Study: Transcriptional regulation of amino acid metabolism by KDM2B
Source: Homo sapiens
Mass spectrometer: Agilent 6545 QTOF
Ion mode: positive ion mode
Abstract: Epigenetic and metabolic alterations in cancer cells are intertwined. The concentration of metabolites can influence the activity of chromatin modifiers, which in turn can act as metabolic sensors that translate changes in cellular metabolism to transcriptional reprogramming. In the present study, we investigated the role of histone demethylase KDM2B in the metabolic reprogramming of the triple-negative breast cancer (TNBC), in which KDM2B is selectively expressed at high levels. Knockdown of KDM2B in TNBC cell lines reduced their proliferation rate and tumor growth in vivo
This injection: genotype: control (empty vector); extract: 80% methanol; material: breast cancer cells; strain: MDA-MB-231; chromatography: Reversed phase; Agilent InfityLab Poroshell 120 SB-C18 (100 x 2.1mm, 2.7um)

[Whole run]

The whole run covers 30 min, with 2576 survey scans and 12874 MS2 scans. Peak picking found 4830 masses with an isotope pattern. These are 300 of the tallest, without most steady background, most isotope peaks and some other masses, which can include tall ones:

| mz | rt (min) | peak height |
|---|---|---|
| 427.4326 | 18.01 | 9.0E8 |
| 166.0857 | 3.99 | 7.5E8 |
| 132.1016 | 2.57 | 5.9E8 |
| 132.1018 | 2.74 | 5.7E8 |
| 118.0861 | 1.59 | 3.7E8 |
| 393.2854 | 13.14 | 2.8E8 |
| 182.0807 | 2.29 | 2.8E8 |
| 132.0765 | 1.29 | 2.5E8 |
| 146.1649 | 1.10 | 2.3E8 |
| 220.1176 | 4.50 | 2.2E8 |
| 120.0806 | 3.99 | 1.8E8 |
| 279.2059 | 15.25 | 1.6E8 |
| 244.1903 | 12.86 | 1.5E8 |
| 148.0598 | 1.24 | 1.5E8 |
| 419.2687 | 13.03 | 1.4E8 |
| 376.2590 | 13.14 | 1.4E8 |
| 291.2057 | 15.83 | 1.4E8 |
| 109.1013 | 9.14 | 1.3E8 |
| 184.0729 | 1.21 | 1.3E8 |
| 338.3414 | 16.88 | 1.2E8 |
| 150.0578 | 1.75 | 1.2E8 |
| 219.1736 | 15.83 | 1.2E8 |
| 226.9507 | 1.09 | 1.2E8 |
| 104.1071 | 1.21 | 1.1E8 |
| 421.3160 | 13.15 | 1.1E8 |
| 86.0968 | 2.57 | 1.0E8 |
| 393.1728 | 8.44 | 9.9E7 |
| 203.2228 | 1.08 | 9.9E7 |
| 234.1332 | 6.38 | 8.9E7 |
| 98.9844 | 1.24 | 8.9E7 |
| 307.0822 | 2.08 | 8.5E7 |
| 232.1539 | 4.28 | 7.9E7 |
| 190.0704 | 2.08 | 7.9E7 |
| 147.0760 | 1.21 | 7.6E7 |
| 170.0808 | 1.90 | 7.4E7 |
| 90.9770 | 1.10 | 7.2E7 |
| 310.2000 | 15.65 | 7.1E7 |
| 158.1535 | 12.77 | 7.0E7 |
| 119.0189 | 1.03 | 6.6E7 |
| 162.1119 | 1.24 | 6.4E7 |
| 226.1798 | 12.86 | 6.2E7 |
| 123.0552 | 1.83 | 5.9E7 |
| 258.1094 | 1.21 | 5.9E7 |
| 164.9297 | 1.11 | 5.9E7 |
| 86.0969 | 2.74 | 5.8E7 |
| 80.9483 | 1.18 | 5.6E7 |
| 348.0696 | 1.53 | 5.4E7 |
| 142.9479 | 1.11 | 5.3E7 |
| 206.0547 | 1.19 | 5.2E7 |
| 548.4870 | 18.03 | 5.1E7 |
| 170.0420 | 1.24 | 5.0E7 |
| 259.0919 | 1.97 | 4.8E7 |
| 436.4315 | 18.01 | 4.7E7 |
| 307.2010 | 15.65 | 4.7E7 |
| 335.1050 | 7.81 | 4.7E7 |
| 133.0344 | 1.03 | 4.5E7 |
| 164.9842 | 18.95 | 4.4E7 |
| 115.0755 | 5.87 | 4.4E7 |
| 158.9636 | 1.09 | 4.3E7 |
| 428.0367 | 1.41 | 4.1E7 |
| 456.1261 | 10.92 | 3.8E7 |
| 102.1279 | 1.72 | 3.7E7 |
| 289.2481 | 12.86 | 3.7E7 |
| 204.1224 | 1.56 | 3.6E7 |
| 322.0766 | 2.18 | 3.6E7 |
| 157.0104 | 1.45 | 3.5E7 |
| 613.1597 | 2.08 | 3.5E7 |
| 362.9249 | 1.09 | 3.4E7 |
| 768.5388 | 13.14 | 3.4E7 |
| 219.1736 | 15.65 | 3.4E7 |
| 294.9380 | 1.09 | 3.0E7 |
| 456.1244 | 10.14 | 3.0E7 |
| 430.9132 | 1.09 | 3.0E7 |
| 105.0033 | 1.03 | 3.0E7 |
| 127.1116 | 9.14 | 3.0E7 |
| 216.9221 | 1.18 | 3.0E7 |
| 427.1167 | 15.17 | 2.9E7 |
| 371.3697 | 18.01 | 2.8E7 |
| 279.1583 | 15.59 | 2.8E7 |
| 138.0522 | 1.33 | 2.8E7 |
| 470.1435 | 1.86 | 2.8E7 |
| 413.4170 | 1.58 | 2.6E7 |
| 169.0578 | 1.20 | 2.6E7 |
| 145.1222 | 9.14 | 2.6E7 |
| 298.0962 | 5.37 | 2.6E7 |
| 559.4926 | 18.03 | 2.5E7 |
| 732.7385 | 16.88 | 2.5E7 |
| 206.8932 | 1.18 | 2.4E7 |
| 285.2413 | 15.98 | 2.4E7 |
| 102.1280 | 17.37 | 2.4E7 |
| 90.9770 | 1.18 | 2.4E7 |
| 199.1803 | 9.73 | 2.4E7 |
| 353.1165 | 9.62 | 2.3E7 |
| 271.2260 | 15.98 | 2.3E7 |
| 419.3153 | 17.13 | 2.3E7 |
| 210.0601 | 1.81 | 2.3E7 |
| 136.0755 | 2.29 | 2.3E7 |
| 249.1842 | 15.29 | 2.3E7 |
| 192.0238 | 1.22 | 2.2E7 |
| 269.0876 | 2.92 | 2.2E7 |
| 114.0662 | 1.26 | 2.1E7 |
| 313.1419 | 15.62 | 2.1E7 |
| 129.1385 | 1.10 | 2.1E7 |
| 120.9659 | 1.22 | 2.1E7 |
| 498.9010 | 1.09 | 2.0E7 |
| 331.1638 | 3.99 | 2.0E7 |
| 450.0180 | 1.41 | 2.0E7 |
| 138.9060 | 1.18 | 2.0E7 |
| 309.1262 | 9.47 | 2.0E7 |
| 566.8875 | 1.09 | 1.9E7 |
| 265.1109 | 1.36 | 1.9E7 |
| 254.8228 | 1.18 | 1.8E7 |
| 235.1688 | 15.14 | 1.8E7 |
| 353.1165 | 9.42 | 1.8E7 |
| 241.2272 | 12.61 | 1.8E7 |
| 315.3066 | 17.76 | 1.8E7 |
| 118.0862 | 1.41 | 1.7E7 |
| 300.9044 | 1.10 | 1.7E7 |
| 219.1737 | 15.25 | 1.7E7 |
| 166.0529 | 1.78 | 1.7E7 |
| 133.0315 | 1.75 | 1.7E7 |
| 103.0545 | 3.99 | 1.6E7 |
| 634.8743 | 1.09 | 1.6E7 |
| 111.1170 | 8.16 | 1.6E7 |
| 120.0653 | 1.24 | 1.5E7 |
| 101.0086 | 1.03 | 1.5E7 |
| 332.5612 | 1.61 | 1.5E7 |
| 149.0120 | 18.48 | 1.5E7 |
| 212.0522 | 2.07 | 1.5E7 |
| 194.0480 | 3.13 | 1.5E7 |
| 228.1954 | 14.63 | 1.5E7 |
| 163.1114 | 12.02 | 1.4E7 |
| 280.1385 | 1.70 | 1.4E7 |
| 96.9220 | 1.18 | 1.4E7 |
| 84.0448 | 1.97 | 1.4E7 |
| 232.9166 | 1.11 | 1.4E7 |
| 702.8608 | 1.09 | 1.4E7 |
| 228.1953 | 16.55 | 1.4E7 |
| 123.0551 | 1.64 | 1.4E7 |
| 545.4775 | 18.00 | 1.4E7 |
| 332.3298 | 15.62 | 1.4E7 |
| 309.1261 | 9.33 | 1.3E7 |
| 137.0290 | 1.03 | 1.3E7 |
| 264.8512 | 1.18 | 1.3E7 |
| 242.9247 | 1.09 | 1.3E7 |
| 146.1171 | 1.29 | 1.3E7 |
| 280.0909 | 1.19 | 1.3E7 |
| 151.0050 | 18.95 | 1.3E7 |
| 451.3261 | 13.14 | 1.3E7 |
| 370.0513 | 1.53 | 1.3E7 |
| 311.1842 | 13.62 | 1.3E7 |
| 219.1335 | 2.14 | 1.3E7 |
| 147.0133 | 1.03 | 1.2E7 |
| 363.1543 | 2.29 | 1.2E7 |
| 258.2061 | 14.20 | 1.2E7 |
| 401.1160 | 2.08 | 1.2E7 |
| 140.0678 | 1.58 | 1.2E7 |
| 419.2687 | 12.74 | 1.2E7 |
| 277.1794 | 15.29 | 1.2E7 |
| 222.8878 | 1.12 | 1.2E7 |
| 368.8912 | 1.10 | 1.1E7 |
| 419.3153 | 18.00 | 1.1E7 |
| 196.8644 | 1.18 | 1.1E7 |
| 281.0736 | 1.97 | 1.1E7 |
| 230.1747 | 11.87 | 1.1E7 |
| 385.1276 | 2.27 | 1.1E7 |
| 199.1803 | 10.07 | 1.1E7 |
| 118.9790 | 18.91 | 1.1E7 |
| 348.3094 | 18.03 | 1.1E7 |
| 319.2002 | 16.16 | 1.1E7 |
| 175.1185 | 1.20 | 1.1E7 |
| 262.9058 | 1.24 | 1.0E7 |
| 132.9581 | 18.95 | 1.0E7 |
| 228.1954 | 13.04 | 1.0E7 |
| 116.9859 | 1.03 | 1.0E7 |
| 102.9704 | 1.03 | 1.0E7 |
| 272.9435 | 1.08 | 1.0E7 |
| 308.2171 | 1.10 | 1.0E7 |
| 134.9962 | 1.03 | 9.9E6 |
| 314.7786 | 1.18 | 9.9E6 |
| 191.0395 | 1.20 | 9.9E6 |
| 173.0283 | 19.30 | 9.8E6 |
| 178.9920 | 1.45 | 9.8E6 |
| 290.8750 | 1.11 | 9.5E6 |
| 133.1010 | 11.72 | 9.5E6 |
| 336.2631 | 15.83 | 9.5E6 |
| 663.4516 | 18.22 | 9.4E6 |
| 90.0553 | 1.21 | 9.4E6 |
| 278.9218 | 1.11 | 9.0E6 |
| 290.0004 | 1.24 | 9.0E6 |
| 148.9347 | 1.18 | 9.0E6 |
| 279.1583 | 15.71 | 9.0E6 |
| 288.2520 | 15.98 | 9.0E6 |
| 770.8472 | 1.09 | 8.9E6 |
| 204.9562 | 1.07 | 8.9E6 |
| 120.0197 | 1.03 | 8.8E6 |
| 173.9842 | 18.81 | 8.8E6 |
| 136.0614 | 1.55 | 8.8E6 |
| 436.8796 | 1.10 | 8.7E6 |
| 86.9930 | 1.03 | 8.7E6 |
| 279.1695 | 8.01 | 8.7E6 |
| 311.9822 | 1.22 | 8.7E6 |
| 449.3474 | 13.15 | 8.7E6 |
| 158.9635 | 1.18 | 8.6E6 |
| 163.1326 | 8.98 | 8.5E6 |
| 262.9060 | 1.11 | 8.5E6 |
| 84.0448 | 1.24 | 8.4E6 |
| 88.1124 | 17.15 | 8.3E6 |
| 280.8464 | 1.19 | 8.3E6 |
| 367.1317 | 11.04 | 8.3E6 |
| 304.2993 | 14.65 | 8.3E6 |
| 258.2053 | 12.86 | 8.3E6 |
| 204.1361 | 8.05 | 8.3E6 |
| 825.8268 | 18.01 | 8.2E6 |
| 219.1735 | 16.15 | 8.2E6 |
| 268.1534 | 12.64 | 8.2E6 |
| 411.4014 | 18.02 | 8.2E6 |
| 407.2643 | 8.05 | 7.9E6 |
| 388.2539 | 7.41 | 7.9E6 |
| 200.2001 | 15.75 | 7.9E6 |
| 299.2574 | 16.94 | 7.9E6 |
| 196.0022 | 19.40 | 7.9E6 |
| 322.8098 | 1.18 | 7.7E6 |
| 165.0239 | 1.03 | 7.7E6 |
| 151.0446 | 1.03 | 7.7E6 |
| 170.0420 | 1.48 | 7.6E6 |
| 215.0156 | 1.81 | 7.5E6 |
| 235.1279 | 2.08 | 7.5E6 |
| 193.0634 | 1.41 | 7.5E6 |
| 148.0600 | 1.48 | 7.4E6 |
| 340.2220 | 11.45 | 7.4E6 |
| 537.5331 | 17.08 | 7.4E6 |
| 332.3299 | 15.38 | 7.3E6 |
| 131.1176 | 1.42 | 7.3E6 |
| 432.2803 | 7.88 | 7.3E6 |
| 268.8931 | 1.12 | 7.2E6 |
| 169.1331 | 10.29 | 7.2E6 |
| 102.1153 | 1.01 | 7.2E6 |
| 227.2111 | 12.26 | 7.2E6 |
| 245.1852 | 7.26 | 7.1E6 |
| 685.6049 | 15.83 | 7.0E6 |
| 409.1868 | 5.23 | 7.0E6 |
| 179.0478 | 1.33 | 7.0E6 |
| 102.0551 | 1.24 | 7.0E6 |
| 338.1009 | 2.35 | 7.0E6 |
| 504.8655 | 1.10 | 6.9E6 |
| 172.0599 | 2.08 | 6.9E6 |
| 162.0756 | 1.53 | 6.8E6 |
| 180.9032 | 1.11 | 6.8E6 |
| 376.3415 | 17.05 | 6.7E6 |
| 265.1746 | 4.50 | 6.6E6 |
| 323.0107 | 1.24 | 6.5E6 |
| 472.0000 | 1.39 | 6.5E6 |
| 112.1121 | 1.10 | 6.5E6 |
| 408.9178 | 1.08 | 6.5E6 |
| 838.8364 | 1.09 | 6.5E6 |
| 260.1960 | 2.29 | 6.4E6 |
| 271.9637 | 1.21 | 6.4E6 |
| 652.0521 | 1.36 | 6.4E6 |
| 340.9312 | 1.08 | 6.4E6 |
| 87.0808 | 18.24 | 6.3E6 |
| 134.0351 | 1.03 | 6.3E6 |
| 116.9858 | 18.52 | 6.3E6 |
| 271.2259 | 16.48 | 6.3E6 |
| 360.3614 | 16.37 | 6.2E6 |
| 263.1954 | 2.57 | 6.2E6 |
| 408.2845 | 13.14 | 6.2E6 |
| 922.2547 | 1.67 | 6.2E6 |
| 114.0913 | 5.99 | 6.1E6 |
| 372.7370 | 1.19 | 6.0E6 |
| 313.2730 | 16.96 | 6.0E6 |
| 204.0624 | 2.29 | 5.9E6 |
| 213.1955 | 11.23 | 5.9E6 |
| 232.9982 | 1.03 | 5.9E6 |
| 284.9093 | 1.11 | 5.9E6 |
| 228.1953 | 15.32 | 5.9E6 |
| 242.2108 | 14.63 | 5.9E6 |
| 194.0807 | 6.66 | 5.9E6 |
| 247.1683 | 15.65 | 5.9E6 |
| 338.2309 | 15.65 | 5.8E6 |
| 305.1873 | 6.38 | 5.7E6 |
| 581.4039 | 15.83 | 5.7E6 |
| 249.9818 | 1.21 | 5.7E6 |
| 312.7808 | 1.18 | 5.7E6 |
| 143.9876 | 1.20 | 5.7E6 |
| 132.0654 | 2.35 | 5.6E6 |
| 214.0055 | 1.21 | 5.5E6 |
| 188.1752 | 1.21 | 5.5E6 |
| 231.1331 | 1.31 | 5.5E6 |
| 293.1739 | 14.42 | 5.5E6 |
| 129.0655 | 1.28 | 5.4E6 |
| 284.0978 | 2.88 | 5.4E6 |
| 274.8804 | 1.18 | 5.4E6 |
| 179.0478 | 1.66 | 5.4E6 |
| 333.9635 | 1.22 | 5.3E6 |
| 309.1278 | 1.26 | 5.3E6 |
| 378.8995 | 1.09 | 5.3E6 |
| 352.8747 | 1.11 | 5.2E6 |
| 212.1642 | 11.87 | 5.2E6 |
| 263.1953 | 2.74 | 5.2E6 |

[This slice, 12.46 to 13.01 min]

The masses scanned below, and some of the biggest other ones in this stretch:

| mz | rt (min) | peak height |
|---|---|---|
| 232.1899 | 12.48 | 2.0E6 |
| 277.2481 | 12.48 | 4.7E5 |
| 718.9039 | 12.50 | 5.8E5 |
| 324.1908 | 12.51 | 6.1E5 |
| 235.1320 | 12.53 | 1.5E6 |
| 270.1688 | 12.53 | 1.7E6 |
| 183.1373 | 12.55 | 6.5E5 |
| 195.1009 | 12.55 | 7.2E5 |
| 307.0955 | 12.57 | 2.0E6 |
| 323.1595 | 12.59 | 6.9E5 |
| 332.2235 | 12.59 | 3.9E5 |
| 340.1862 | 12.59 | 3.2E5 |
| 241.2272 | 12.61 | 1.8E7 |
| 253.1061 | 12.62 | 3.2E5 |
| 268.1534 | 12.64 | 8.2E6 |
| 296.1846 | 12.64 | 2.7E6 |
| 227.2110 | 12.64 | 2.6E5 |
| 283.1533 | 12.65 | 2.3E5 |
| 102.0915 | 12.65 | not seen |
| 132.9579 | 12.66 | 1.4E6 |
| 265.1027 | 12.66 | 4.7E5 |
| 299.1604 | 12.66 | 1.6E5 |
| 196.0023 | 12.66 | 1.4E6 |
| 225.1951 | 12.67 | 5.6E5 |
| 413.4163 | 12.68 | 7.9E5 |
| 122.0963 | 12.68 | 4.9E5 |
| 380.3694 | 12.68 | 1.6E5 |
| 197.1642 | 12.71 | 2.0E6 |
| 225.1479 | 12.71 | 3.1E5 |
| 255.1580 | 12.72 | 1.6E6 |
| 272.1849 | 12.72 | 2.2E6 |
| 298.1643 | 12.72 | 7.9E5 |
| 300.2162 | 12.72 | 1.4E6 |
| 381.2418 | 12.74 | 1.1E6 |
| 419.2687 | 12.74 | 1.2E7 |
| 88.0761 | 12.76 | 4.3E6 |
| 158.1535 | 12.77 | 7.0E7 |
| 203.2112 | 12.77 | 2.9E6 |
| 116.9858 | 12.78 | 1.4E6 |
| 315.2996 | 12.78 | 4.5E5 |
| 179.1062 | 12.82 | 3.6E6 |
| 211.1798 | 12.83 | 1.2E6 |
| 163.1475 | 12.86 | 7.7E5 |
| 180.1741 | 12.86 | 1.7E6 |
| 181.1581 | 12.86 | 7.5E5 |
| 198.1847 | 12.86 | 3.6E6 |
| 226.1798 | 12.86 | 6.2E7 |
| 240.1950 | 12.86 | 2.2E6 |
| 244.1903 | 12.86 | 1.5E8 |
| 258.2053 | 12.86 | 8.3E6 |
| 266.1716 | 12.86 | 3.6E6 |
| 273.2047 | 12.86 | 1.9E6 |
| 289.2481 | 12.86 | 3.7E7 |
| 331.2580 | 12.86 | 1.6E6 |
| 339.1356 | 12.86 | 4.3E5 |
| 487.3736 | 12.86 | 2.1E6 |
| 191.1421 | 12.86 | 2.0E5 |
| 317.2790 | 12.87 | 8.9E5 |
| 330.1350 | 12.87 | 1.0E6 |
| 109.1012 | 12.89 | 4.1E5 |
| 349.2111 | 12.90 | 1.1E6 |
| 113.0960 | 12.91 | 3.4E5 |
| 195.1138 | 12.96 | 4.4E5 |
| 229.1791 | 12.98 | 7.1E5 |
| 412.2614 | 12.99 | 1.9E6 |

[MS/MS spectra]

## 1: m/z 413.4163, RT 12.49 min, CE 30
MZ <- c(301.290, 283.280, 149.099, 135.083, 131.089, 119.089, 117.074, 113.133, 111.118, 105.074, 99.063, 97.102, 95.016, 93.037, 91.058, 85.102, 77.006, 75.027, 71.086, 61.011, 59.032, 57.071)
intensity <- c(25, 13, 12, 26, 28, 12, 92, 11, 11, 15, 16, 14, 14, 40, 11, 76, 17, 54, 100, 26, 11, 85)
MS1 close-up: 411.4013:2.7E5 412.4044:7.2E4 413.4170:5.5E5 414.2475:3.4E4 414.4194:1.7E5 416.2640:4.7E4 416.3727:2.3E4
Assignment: Small ions: 113.133 C8H17+, 111.118 C8H15+, 97.102 C7H13+, 85.102 C6H13+, 71.086 C5H11+.

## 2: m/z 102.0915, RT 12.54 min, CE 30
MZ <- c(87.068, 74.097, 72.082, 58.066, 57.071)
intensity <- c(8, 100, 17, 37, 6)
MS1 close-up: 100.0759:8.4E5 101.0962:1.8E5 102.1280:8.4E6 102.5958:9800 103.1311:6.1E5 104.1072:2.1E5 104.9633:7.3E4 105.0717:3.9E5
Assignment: The ion is C5H12NO+.
Peak formulas, by exact mass:
- 57.071 = C4H9+ (CH3NO lost)
- 58.066 = C3H8N+ (C2H4O lost)
- 72.082 = C4H10N+ (CH2O lost)
- 74.097 = C4H12N+ (CO lost)

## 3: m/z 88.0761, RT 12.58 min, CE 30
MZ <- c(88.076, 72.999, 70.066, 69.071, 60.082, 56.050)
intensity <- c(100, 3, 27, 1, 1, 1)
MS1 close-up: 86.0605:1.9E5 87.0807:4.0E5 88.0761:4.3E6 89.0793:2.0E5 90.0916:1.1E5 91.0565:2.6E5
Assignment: The ion is C4H10NO+.
Peak formulas, by exact mass:
- 60.082 = C3H10N+ (CO lost)
- 70.066 = C4H8N+ (H2O lost)
- 88.076 = precursor
Ranked candidates:
- Diethanolamine, OCCNCCO as [M+H-H2O]+, p=0.28
- 1,2-dimethylaziridin-2-ol, CN1CC1(C)O as [M+H]+, p=0.05
- 2-(1-Aziridinyl)ethanol, OCCN1CC1 as [M+H]+, p=0.04
- something else, p=0.63

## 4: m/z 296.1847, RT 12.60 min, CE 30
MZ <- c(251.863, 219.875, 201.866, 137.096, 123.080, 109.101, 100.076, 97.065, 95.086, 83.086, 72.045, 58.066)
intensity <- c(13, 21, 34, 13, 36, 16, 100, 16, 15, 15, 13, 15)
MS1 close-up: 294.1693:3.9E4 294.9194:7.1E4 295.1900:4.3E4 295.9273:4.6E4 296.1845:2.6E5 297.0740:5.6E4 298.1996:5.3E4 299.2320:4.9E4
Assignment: The ion is C16H26NO4+.
Peak formulas, by exact mass:
- 83.086 = C6H11+
- 95.086 = C7H11+
- 97.065 = C6H9O+
- 109.101 = C8H13+
- 123.080 = C8H11O+
- 137.096 = C9H13O+

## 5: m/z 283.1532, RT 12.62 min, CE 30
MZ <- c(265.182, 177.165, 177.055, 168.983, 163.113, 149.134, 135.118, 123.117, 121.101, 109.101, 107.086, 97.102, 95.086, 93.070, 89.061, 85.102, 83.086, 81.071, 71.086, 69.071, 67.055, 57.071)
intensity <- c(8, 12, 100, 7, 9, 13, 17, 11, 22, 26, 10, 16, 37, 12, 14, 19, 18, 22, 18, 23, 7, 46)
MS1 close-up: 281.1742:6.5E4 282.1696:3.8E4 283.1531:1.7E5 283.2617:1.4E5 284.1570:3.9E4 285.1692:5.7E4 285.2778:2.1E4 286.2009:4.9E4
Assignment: C15H23O5+; most likely C15H22O5 as [M+H]+. No structure assigned.
Peak formulas, by exact mass:
- 57.071 = C4H9+
- 67.055 = C5H7+
- 69.071 = C5H9+
- 71.086 = C5H11+
- 81.071 = C6H9+
- 83.086 = C6H11+
- 85.102 = C6H13+
- 89.061 = C4H9O2+
- 93.070 = C7H9+
- 95.086 = C7H11+
- 97.102 = C7H13+
- 107.086 = C8H11+
- 109.101 = C8H13+
- 121.101 = C9H13+
- 123.117 = C9H15+
- 135.118 = C10H15+
- 149.134 = C11H17+
- 163.113 = C11H15O+
- 177.165 = C13H21+

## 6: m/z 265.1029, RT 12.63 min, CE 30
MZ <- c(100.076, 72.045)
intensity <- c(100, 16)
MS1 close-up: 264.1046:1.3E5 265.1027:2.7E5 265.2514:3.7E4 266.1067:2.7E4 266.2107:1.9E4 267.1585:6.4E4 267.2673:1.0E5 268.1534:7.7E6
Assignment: Small ions: 100.076 C5H10NO+. Formula candidates: C9H17N2O7+ 0.10.

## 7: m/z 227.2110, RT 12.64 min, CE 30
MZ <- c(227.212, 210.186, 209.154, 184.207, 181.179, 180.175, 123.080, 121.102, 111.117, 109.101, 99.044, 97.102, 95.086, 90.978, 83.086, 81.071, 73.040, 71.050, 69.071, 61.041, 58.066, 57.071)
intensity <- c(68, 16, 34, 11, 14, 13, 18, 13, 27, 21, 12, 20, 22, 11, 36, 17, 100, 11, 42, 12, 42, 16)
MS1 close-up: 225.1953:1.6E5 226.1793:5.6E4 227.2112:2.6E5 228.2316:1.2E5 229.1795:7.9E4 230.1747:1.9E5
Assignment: C13H27N2O+; most likely C13H26N2O as [M+H]+. No structure assigned.
Peak formulas, by exact mass:
- 57.071 = C4H9+
- 58.066 = C3H8N+
- 69.071 = C5H9+
- 71.050 = C4H7O+
- 73.040 = C2H5N2O+
- 81.071 = C6H9+
- 83.086 = C6H11+
- 95.086 = C7H11+
- 97.102 = C7H13+
- 109.101 = C8H13+
- 111.117 = C8H15+
- 121.102 = C9H13+
- 123.080 = C8H11O+
- 180.175 = C12H22N+ (CH5NO lost)
- 184.207 = C12H26N+ (HNCO lost)
- 210.186 = C13H24NO+ (NH3 lost)
- 227.212 = precursor

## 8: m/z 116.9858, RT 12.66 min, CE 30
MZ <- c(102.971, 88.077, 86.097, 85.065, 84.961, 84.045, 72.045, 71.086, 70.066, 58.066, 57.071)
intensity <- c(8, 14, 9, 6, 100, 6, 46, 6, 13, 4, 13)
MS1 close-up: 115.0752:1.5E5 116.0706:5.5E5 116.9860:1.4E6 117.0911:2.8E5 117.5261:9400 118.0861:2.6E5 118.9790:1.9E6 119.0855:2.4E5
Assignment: Mass differences fit CH4O to 84.961.

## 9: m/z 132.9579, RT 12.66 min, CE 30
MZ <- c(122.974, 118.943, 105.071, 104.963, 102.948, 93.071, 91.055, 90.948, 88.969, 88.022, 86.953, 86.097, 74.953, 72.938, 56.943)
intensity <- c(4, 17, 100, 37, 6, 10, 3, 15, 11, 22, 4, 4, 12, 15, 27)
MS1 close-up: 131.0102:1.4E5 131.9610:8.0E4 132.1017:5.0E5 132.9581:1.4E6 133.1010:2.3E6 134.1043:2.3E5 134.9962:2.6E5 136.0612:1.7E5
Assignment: Likely inorganic or metal-containing ion. A better scan would help confirm this. The spectrum may be mixed.

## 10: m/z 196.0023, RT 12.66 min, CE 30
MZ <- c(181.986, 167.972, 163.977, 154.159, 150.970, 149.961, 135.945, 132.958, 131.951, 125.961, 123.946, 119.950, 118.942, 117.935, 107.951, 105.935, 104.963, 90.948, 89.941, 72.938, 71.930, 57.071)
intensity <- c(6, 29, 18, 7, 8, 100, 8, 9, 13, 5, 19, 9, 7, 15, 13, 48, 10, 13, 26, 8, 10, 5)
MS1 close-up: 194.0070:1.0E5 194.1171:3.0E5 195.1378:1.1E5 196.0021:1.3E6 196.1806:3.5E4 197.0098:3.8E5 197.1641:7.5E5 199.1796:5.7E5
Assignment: Likely inorganic or metal-containing ion.

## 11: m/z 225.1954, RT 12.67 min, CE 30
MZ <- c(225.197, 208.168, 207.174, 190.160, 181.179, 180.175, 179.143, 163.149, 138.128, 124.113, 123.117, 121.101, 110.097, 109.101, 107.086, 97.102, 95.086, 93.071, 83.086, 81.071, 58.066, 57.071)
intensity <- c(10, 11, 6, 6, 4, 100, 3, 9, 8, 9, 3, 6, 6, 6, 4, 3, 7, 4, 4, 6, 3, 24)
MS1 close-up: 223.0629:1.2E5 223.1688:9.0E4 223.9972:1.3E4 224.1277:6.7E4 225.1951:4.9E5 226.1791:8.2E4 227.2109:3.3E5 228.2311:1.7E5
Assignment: C13H25N2O+; most likely C13H24N2O as [M+H]+. No structure assigned.
Peak formulas, by exact mass:
- 57.071 = C4H9+
- 81.071 = C6H9+
- 95.086 = C7H11+
- 107.086 = C8H11+
- 109.101 = C8H13+
- 110.097 = C7H12N+
- 121.101 = C9H13+
- 124.113 = C8H14N+
- 138.128 = C9H16N+ (C4H9NO lost)
- 163.149 = C12H19+ (CH6N2O lost)
- 180.175 = C12H22N+ (CH3NO lost)
- 190.160 = C13H20N+ (H2O + NH3 lost)
- 225.197 = precursor

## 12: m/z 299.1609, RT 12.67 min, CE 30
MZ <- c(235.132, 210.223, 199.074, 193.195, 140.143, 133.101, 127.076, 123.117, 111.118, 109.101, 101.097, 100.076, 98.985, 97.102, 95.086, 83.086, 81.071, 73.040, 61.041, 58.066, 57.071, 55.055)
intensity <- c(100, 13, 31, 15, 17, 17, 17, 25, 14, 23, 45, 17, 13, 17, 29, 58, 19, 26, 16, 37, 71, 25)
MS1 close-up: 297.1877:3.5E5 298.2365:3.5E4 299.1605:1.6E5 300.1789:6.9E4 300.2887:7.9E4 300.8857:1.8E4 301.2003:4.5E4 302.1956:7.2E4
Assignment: Best ion formula, uncertain: C12H28O6P+.
Peak formulas, by exact mass:
- 55.055 = C4H7+
- 57.071 = C4H9+
- 81.071 = C6H9+
- 83.086 = C6H11+
- 95.086 = C7H11+
- 97.102 = C7H13+
- 98.985 = H4O4P+
- 101.097 = C6H13O+
- 109.101 = C8H13+
- 111.118 = C8H15+
- 123.117 = C9H15+
- 127.076 = C7H11O2+
- 133.101 = C10H13+
- 199.074 = C6H16O5P+

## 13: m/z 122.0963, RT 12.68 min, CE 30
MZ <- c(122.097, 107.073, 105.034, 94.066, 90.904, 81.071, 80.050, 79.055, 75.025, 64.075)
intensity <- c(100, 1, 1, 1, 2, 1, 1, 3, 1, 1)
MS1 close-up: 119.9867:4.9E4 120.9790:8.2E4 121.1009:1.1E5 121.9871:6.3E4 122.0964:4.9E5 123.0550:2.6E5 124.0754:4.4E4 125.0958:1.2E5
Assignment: The ion is C8H12N+.
Peak formulas, by exact mass:
- 79.055 = C6H7+ (C2H5N lost)
- 80.050 = C5H6N+ (C3H6 lost)
- 81.071 = C6H9+ (C2H3N lost)
- 94.066 = C6H8N+ (C2H4 lost)
- 107.073 = C7H9N+•
- 122.097 = precursor

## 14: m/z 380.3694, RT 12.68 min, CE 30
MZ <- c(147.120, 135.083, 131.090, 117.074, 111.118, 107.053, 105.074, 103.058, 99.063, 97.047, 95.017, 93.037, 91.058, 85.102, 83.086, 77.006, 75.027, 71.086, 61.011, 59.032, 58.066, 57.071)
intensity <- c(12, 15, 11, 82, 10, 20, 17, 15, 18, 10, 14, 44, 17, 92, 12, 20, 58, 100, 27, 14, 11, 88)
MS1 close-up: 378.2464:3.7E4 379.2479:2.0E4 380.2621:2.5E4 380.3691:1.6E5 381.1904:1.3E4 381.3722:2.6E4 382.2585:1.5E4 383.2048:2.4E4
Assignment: Small ions: 111.118 C8H15+, 85.102 C6H13+, 83.086 C6H11+, 71.086 C5H11+.

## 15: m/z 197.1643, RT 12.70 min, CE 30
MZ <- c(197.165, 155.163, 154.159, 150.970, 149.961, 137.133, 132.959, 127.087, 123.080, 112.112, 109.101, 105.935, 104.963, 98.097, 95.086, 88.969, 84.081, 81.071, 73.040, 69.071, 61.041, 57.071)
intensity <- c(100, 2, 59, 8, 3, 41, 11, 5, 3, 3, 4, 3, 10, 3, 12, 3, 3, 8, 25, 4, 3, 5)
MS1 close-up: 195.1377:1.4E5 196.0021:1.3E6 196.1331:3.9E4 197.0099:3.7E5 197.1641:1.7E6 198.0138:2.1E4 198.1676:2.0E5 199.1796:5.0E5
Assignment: C11H21N2O+; most likely C11H20N2O as [M+H]+. No structure assigned.
Peak formulas, by exact mass:
- 57.071 = C4H9+
- 69.071 = C5H9+
- 73.040 = C2H5N2O+
- 81.071 = C6H9+
- 84.081 = C5H10N+
- 95.086 = C7H11+
- 98.097 = C6H12N+ (C5H9NO lost)
- 109.101 = C8H13+ (C3H8N2O lost)
- 112.112 = C7H14N+ (C4H7NO lost)
- 123.080 = C8H11O+ (C3H10N2 lost)
- 127.087 = C6H11N2O+ (C5H10 lost)
- 137.133 = C10H17+ (CH4N2O lost)
- 154.159 = C10H20N+ (HNCO lost)
- 197.165 = precursor

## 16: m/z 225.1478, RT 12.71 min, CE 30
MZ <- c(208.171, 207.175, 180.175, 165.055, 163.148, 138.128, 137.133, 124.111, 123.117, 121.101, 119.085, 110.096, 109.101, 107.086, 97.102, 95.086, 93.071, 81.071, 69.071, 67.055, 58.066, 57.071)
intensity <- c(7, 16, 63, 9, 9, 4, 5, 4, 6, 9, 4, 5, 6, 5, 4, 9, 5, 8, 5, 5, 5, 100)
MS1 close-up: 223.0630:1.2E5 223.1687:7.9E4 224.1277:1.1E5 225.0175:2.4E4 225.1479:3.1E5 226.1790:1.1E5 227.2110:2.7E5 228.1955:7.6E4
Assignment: C13H21O3+; most likely C13H20O3 as [M+H]+. No structure assigned.
Peak formulas, by exact mass:
- 57.071 = C4H9+
- 67.055 = C5H7+
- 69.071 = C5H9+
- 81.071 = C6H9+
- 93.071 = C7H9+
- 95.086 = C7H11+
- 97.102 = C7H13+
- 107.086 = C8H11+
- 109.101 = C8H13+
- 121.101 = C9H13+
- 123.117 = C9H15+
- 137.133 = C10H17+ (C3H4O3 lost)
- 163.148 = C12H19+ (CH2O3 lost)

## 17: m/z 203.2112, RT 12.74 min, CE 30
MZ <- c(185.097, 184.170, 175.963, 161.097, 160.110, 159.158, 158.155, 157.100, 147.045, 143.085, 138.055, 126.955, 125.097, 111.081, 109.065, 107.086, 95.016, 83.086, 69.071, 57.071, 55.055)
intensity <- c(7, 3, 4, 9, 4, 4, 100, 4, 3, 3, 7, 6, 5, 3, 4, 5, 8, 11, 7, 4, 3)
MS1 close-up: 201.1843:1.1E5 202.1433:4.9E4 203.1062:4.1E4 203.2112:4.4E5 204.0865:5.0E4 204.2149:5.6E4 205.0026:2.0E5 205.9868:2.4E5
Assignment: The ion is C11H27N2O+.
Peak formulas, by exact mass:
- 57.071 = C4H9+
- 69.071 = C5H9+
- 83.086 = C6H11+
- 107.086 = C8H11+
- 158.155 = C9H20NO+ (C2H7N lost)

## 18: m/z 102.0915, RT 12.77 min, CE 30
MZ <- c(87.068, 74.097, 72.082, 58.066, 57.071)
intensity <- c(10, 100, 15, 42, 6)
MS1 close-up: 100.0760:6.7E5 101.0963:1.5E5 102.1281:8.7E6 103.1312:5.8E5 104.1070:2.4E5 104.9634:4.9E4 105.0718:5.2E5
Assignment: The ion is C5H12NO+.
Peak formulas, by exact mass:
- 57.071 = C4H9+ (CH3NO lost)
- 58.066 = C3H8N+ (C2H4O lost)
- 72.082 = C4H10N+ (CH2O lost)
- 74.097 = C4H12N+ (CO lost)

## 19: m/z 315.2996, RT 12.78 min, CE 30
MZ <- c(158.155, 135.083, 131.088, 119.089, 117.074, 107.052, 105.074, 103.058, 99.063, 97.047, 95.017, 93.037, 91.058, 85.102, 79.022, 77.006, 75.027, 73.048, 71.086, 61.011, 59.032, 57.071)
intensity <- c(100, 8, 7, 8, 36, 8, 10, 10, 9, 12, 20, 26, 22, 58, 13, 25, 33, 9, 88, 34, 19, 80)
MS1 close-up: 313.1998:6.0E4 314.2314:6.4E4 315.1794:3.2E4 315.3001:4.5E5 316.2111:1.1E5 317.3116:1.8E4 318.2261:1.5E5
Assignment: The ion is C18H39N2O2+.
Peak formulas, by exact mass:
- 57.071 = C4H9+
- 71.086 = C5H11+
- 85.102 = C6H13+
- 158.155 = C9H20NO+

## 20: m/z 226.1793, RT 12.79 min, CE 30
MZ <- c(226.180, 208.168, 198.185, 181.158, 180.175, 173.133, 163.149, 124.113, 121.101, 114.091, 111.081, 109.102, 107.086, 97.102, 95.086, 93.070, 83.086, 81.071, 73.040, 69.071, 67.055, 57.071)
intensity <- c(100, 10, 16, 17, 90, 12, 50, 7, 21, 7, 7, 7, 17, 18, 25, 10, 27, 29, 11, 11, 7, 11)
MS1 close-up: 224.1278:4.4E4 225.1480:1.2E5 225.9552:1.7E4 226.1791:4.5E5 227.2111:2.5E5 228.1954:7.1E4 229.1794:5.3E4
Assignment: The ion is C13H24NO2+. Possibly formed in the source.
Peak formulas, by exact mass:
- 57.071 = C4H9+
- 67.055 = C5H7+
- 69.071 = C5H9+
- 81.071 = C6H9+
- 83.086 = C6H11+
- 93.070 = C7H9+
- 95.086 = C7H11+
- 97.102 = C7H13+
- 107.086 = C8H11+
- 109.102 = C8H13+
- 111.081 = C7H11O+
- 114.091 = C6H12NO+
- 121.101 = C9H13+
- 124.113 = C8H14N+
- 163.149 = C12H19+ (CH5NO2 lost)
- 173.133 = C13H17+ (2 H2O + NH3 lost)
- 180.175 = C12H22N+ (CH2O2 lost)
- 181.158 = C12H21O+ (CH3NO lost)
- 198.185 = C12H24NO+ (CO lost)
- 226.180 = precursor

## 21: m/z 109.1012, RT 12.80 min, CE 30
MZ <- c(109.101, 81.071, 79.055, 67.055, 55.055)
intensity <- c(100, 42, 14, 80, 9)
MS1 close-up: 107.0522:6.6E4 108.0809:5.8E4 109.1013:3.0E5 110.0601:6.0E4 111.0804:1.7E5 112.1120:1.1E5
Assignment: The ion is C8H13+.
Peak formulas, by exact mass:
- 55.055 = C4H7+ (C4H6 lost)
- 67.055 = C5H7+ (C3H6 lost)
- 79.055 = C6H7+ (C2H6 lost)
- 81.071 = C6H9+ (C2H4 lost)
- 109.101 = precursor

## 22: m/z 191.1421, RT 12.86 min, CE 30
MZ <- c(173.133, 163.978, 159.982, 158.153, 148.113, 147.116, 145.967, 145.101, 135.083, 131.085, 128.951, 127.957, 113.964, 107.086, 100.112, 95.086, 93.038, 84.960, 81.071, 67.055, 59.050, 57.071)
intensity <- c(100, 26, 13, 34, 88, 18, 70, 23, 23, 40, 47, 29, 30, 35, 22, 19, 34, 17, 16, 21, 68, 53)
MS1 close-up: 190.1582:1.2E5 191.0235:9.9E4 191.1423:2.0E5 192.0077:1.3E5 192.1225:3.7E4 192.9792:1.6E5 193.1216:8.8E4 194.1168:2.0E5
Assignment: Best ion formula, uncertain: C13H19O+. The call may need more than this one scan.

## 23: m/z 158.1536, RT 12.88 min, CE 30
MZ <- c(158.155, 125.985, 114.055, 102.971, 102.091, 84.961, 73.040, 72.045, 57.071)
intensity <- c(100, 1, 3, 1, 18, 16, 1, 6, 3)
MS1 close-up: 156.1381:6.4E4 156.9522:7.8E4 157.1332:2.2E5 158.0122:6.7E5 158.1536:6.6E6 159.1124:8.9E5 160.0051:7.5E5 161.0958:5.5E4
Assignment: C9H20NO+; most likely C9H19NO as [M+H]+. No structure assigned.
Peak formulas, by exact mass:
- 57.071 = C4H9+
- 72.045 = C3H6NO+ (C6H14 lost)
- 102.091 = C5H12NO+ (C4H8 lost)
- 158.155 = precursor
Ranked candidates for C9H19NO [M+H]+:
- N,N-dimethylheptanamide, CCCCCCC(=O)N(C)C, p=0.06
- N,N-dibutylformamide, CCCCN(C=O)CCCC, p=0.05
- something else, p=0.89

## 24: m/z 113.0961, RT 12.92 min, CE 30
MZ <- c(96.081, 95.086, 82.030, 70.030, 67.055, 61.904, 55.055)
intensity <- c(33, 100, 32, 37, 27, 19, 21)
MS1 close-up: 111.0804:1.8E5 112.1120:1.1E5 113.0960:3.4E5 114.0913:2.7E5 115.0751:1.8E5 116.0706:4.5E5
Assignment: C7H13O+; most likely C7H12O as [M+H]+. No structure assigned.
Peak formulas, by exact mass:
- 55.055 = C4H7+ (C3H6O lost)
- 67.055 = C5H7+ (C2H6O lost)
- 95.086 = C7H11+ (H2O lost)
Ranked candidates for C7H12O [M+H]+:
- 2-methylcyclohexanone, CC1CCCCC1=O, p=0.36
- Cyclohexanecarboxaldehyde, O=CC1CCCCC1, p=0.09
- something else, p=0.55

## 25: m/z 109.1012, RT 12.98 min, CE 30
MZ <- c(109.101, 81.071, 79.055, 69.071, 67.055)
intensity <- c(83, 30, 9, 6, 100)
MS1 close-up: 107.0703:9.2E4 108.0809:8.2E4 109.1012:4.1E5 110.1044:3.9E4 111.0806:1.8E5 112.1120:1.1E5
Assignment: The ion is C8H13+. Possibly formed in the source.
Peak formulas, by exact mass:
- 67.055 = C5H7+ (C3H6 lost)
- 69.071 = C5H9+ (C3H4 lost)
- 79.055 = C6H7+ (C2H6 lost)
- 81.071 = C6H9+ (C2H4 lost)
- 109.101 = precursor

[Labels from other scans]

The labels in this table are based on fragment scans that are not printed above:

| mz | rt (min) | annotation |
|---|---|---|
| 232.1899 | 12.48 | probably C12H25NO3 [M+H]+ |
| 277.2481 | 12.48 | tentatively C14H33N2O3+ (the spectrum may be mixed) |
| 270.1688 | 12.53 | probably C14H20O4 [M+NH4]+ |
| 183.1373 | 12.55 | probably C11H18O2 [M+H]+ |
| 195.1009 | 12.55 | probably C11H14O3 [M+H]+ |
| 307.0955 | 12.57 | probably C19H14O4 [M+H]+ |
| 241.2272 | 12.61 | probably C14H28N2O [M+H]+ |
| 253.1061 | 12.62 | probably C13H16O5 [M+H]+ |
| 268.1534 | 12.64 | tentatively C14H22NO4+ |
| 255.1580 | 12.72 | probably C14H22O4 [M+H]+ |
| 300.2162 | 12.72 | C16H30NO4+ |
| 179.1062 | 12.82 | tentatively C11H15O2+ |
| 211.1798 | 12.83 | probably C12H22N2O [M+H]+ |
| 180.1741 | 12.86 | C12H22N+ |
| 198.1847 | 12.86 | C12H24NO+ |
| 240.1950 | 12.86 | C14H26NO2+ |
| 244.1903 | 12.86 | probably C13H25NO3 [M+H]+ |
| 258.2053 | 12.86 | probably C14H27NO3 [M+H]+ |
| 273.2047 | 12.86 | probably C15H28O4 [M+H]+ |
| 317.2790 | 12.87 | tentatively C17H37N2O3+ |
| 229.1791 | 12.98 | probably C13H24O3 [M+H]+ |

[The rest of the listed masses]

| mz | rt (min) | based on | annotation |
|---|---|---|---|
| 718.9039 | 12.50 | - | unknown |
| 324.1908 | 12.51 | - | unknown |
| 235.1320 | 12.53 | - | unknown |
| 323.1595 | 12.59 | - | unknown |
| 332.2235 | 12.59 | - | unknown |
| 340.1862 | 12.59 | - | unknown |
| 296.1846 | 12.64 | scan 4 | C16H26NO4+ |
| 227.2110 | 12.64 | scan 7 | probably C13H26N2O [M+H]+ |
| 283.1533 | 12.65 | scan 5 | probably C15H22O5 [M+H]+ |
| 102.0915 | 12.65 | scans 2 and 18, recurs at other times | C5H12NO+ (not in the survey scan, so doubtful) (perhaps background, or a peak's tail) |
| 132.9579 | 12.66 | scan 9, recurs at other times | probably an inorganic or metal-containing ion (perhaps background, or a peak's tail) |
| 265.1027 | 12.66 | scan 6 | unknown |
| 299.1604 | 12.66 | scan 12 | tentatively C12H28O6P+ |
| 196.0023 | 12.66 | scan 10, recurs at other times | probably an inorganic or metal-containing ion (perhaps background, or a peak's tail) |
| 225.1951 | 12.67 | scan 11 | probably C13H24N2O [M+H]+ |
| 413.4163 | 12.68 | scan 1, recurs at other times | unknown (perhaps background, or a peak's tail) |
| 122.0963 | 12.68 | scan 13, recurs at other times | C8H12N+ (perhaps background, or a peak's tail) |
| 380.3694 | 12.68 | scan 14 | unknown |
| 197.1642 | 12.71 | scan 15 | probably C11H20N2O [M+H]+ |
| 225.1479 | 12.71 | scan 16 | probably C13H20O3 [M+H]+ |
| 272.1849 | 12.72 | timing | probably [M+NH4]+ of the molecule that gives 255.1580 (C14H22O4) |
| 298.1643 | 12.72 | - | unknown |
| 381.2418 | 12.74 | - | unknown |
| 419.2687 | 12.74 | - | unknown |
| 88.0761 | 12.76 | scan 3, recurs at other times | C4H10NO+ (perhaps background, or a peak's tail) |
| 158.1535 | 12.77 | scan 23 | probably C9H19NO [M+H]+ |
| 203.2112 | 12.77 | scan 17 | C11H27N2O+ |
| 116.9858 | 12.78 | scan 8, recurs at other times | unknown (perhaps background, or a peak's tail) |
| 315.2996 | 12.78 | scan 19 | C18H39N2O2+ |
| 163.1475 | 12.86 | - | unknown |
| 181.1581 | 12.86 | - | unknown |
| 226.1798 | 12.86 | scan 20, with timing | probably [M+H-H2O]+ of the molecule that gives 244.1903 (C13H25NO3) |
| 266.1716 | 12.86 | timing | probably [M+Na]+ of the molecule that gives 244.1903 (C13H25NO3) |
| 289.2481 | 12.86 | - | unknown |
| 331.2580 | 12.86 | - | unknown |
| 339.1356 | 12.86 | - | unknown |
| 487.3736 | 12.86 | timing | probably [2M+H]+ of the molecule that gives 244.1903 (C13H25NO3) |
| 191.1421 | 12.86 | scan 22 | tentatively C13H19O+ |
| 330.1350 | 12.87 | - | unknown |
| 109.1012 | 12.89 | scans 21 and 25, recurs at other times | C8H13+ (perhaps background, or a peak's tail) |
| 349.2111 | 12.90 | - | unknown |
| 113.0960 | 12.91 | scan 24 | probably C7H12O [M+H]+ |
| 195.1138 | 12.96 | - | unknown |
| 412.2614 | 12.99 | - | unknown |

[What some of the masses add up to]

- At 12.72 min, 2 masses probably come from one molecule, C14H22O4: 255.1580 [M+H]+ and 272.1849 [M+NH4]+.
- At 12.86 min, 4 masses probably come from one molecule, C13H25NO3: 244.1903 [M+H]+, 266.1716 [M+Na]+, 226.1798 [M+H-H2O]+ and 487.3736 [2M+H]+.